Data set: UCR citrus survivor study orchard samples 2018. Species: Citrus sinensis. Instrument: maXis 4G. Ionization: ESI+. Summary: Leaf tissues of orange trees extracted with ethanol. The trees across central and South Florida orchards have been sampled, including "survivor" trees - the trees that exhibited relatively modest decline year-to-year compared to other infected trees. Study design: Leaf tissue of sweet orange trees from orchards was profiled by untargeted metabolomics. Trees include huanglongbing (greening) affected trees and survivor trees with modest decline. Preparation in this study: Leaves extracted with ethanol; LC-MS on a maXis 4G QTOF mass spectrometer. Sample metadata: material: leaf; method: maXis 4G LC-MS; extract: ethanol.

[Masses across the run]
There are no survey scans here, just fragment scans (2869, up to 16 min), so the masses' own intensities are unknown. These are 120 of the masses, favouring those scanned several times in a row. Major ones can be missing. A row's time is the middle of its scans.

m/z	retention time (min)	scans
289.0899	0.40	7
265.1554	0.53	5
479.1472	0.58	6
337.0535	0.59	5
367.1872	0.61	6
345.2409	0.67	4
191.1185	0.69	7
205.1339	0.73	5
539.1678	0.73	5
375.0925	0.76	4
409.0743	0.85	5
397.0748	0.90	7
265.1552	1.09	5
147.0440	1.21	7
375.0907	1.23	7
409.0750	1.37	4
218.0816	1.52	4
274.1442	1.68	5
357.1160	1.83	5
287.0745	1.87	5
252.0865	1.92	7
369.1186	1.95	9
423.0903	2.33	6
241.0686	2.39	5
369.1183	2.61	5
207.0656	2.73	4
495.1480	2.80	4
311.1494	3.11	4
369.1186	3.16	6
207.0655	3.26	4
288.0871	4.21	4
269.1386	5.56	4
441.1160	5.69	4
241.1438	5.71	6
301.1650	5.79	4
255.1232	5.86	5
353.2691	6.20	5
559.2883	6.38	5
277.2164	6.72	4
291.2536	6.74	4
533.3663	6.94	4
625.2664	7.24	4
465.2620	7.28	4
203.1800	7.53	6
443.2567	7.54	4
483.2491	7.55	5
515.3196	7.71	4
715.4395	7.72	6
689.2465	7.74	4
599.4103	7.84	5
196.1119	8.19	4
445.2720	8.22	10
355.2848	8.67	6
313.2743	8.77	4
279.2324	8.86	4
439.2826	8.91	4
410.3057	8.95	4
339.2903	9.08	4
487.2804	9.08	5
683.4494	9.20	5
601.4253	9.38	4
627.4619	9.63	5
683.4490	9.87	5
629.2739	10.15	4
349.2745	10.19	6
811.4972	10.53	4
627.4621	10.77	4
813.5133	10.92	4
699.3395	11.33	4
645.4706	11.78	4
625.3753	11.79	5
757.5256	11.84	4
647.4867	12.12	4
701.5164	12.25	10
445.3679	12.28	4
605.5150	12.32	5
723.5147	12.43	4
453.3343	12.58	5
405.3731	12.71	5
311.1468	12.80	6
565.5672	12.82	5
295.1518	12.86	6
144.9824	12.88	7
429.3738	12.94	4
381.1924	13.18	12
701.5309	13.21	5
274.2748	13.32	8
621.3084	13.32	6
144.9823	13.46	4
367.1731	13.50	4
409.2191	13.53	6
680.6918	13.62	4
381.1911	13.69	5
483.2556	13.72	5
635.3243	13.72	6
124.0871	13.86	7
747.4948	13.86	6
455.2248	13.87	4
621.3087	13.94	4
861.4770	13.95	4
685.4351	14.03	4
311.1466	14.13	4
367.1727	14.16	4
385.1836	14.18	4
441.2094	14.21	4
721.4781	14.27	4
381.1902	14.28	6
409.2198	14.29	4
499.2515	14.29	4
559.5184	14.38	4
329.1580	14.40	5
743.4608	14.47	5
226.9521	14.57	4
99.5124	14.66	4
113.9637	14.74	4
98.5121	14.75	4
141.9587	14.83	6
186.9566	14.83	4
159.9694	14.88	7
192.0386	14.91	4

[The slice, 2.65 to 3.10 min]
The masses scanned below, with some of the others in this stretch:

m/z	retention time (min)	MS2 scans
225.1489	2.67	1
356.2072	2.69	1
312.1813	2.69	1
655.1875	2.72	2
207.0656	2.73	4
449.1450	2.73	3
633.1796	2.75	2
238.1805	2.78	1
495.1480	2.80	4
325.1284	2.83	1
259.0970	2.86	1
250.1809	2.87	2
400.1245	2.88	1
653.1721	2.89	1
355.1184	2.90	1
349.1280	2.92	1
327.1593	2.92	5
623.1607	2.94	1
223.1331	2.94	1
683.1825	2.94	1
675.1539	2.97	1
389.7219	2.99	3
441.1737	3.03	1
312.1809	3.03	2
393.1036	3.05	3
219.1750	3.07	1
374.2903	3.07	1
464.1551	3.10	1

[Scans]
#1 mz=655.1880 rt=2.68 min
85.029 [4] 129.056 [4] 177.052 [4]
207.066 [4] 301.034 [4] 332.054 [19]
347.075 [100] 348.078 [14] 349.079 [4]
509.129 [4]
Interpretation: The ion is C29H35O17+. Confidence 1.00. Likely class: Flavonoids.
Annotated peaks: m/z 347.075 C17H15O8+ | m/z 332.054 C16H12O8+• | m/z 207.066 C11H11O4+

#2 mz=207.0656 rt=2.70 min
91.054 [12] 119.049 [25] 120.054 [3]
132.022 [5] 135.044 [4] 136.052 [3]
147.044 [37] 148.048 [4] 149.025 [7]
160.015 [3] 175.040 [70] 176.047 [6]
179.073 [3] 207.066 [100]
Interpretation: The ion is C11H11O4+. Confidence 1.00. Likely class: Cinnamic acids and derivatives.
Annotated peaks: m/z 207.066 C11H11O4+ precursor | m/z 175.040 C10H7O3+ | m/z 147.044 C9H7O2+ | m/z 135.044 C8H7O2+ | m/z 119.049 C8H7O+ | m/z 91.054 C7H7+

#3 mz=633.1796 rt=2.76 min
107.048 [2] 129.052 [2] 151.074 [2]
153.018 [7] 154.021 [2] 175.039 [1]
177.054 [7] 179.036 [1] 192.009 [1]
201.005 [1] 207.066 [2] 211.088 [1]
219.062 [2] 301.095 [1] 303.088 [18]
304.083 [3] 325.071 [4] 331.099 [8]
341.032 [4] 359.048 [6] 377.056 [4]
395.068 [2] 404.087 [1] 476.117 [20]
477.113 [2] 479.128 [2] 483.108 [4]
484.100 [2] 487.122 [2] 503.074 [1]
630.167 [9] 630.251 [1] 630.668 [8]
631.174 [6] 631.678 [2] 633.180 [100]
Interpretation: Hesperidin, COc1ccc(C2CC(=O)c3c(O)cc(OC4OC(COC5OC(C)C(O)C(O)C5O)C(O)C(O)C4O)cc3O2)cc1O or a close isomer (C28H34O15, [M+Na]+).

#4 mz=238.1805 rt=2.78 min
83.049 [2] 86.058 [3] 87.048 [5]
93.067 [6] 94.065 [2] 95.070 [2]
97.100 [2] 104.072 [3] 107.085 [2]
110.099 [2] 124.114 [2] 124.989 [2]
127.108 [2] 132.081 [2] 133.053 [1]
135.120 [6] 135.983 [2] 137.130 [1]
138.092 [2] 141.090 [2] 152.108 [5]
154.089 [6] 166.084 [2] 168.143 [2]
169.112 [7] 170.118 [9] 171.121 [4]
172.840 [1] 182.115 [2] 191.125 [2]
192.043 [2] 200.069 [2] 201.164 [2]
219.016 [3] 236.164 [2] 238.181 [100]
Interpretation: The ion is C14H24NO2+.

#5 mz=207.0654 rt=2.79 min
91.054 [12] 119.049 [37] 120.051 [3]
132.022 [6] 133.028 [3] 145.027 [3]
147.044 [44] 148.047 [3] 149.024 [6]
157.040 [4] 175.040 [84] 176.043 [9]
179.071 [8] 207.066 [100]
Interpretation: The ion is C11H11O4+. Confidence 1.00. Likely class: Cinnamic acids and derivatives.
Annotated peaks: m/z 207.066 C11H11O4+ precursor | m/z 179.071 C10H11O3+ | m/z 175.040 C10H7O3+ | m/z 149.024 C8H5O3+ | m/z 147.044 C9H7O2+ | m/z 119.049 C8H7O+ | m/z 91.054 C7H7+

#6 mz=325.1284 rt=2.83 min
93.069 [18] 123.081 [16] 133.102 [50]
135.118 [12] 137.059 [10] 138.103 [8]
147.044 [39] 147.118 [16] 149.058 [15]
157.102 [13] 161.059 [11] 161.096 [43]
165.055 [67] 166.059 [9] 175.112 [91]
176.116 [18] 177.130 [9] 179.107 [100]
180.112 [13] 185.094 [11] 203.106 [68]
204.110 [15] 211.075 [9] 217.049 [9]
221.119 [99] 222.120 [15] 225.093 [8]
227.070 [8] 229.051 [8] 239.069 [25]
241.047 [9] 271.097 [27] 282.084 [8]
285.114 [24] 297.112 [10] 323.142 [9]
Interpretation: C16H21O7+; most likely C16H20O7 as [M+H]+. No structure assigned. Confidence 0.82.
Annotated peaks: m/z 271.097 C16H15O4+ | m/z 227.070 C14H11O3+ | m/z 203.106 C13H15O2+ | m/z 179.107 C11H15O2+ | m/z 175.112 C12H15O+ | m/z 165.055 C9H9O3+ | m/z 161.096 C11H13O+ | m/z 161.059 C10H9O2+ | m/z 147.118 C11H15+ | m/z 147.044 C9H7O2+ | m/z 137.059 C8H9O2+ | m/z 135.118 C10H15+ | m/z 133.102 C10H13+ | m/z 123.081 C8H11O+ | m/z 93.069 C7H9+

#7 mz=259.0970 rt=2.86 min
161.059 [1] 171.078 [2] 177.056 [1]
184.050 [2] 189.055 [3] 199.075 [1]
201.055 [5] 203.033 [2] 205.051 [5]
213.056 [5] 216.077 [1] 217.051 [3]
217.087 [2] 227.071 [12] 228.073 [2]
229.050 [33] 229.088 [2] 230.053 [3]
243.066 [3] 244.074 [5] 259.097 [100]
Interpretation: C15H15O4+; most likely C15H14O4 as [M+H]+. No structure assigned. Confidence 0.90. Likely class: Coumarins and derivatives.
Chance of each structure for C15H14O4 [M+H]+: Xanthoxyletin, COc1c2c(cc3oc(=O)ccc13)OC(C)(C)C=C2 (24%) | 5-Methoxyseselin, COc1cc2c(c3oc(=O)ccc13)C=CC(C)(C)O2 (7%) | not listed (69%)
Annotated peaks: m/z 259.097 C15H15O4+ precursor | m/z 244.074 C14H12O4+• | m/z 243.066 C14H11O4+ | m/z 229.050 C13H9O4+ | m/z 227.071 C14H11O3+ | m/z 217.087 C13H13O3+ | m/z 213.056 C13H9O3+ | m/z 203.033 C11H7O4+ | m/z 201.055 C12H9O3+ | m/z 199.075 C13H11O2+ | m/z 189.055 C11H9O3+

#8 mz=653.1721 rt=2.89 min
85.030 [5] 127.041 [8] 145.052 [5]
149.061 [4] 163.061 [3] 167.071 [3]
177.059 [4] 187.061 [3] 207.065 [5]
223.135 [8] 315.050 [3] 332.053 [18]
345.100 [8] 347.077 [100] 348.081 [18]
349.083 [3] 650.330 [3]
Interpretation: C29H33O17+; most likely C29H32O17 as [M+H]+. No structure assigned. This ion alone may not settle the call. Confidence 0.72.
Annotated peaks: m/z 347.077 C17H15O8+ | m/z 332.053 C16H12O8+• | m/z 207.065 C11H11O4+

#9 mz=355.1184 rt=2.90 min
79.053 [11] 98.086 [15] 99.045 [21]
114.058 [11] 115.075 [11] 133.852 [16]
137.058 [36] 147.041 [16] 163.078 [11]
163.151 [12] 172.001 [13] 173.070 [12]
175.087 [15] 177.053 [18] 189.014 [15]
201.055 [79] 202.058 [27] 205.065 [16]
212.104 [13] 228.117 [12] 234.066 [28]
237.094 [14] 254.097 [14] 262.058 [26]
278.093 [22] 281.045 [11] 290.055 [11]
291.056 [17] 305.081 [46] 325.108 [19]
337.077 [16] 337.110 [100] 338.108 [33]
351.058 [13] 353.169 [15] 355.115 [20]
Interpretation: Best ion formula, uncertain: C20H19O6+.

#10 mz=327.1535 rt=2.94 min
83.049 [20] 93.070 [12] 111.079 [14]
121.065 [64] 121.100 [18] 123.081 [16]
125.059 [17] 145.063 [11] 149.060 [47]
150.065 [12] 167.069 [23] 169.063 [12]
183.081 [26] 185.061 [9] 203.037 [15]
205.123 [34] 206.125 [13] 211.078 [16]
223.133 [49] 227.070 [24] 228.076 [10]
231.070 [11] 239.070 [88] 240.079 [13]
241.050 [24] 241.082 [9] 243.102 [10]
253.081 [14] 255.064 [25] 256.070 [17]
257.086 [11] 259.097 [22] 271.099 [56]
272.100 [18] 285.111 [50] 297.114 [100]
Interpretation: Small ions: 121.065 C8H9O+, 93.070 C7H9+, 83.049 C5H7O+. No formula scored well. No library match.

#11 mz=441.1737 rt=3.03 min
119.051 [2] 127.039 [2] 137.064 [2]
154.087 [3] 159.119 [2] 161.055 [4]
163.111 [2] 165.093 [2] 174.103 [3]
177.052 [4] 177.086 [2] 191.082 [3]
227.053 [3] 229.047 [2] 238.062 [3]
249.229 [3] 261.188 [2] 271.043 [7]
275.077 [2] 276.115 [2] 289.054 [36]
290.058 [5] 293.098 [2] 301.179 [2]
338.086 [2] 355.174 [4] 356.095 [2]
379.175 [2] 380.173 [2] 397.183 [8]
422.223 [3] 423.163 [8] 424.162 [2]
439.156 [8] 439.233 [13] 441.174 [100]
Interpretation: The ion is C19H30NaO10+. Confidence 0.90.
Annotated peaks: m/z 441.174 C19H30NaO10+ precursor | m/z 423.163 C19H28NaO9+ | m/z 397.183 C18H30NaO8+ | m/z 289.054 C9H14NaO9+ | m/z 275.077 C11H15O8+ | m/z 271.043 C9H12NaO8+ | m/z 227.053 C8H12NaO6+ | m/z 177.052 C8H10NaO3+ | m/z 127.039 C6H7O3+

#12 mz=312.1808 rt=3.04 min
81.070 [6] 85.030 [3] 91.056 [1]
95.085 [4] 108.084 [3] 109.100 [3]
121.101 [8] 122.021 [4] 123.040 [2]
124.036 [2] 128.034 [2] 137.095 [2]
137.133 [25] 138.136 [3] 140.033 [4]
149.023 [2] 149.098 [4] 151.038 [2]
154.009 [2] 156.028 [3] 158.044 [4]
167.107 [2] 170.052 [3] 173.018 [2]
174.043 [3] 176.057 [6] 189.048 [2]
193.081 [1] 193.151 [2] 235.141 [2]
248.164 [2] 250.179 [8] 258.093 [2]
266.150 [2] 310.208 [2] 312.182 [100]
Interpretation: Best ion formula, uncertain: C16H26NO5+. Confidence 0.79.
Annotated peaks: m/z 312.182 C16H26NO5+ precursor | m/z 248.164 C15H22NO2+ | m/z 167.107 C10H15O2+ | m/z 158.044 C6H8NO4+ | m/z 149.023 C8H5O3+ | m/z 137.133 C10H17+ | m/z 128.034 C5H6NO3+ | m/z 121.101 C9H13+ | m/z 95.085 C7H11+ | m/z 81.070 C6H9+

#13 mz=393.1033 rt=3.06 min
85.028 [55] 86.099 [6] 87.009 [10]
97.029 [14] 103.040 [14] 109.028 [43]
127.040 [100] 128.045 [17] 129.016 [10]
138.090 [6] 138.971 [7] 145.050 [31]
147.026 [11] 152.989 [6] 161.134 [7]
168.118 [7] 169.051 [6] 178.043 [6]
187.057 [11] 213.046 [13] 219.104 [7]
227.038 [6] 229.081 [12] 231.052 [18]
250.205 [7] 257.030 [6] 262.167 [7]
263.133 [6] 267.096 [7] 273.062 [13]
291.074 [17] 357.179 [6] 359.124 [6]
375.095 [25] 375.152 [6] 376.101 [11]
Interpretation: Best ion formula, uncertain: C15H21O12+. This scan alone may not settle the call. Confidence 0.84.
Annotated peaks: m/z 257.030 C10H9O8+ | m/z 145.050 C6H9O4+ | m/z 127.040 C6H7O3+ | m/z 109.028 C6H5O2+ | m/z 103.040 C4H7O3+ | m/z 97.029 C5H5O2+ | m/z 85.028 C4H5O2+

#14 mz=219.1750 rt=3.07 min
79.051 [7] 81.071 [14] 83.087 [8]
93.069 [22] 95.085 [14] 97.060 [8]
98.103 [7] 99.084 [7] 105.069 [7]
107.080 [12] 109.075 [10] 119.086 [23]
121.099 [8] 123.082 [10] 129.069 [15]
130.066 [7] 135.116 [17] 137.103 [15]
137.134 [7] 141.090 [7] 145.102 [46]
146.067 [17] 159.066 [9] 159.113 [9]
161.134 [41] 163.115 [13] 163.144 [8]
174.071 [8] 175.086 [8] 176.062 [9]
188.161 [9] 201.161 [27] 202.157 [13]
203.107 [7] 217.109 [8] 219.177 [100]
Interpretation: Small ions: 145.102 C11H13+, 135.116 C10H15+, 119.086 C9H11+, 93.069 C7H9+, 81.071 C6H9+. No formula scored well. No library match.

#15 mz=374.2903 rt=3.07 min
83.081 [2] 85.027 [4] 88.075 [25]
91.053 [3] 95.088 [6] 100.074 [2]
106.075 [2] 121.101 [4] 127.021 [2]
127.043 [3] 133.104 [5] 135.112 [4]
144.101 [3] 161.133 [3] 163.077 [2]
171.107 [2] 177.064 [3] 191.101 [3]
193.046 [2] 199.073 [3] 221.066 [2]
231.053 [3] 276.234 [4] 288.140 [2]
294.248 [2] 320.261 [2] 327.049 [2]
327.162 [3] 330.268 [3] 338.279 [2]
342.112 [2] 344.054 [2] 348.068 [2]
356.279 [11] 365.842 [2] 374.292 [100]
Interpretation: Best ion formula, uncertain: C20H40NO5+. Confidence 0.84.
Annotated peaks: m/z 374.292 C20H40NO5+ precursor | m/z 356.279 C20H38NO4+ | m/z 161.133 C12H17+ | m/z 144.101 C7H14NO2+ | m/z 121.101 C9H13+ | m/z 88.075 C4H10NO+

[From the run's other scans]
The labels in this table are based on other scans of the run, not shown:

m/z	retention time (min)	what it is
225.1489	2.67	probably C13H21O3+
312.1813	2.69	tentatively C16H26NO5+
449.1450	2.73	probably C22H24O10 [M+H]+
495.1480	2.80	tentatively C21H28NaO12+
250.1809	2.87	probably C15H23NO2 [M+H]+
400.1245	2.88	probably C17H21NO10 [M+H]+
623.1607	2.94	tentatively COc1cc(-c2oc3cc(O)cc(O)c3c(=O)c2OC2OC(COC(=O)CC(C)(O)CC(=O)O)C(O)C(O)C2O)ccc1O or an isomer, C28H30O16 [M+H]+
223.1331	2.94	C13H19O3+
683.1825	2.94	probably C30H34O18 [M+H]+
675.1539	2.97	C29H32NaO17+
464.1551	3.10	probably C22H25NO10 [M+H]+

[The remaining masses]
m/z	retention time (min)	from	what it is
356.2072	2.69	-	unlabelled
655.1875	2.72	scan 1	C29H35O17+
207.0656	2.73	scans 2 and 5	C11H11O4+
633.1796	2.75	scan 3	likely Hesperidin or an isomer, C28H34O15 [M+Na]+
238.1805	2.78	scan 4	probably C14H24NO2+
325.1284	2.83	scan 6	probably C16H20O7 [M+H]+
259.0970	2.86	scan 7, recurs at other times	probably C15H14O4 [M+H]+ (perhaps background, or a peak's tail)
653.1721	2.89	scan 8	probably C29H32O17 [M+H]+
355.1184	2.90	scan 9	tentatively C20H19O6+
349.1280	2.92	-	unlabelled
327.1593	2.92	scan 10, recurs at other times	unlabelled (perhaps background, or a peak's tail)
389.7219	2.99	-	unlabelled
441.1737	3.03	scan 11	C19H30NaO10+
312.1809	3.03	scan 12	tentatively C16H26NO5+
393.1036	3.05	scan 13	tentatively C15H21O12+
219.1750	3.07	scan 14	unlabelled
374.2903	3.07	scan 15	tentatively C20H40NO5+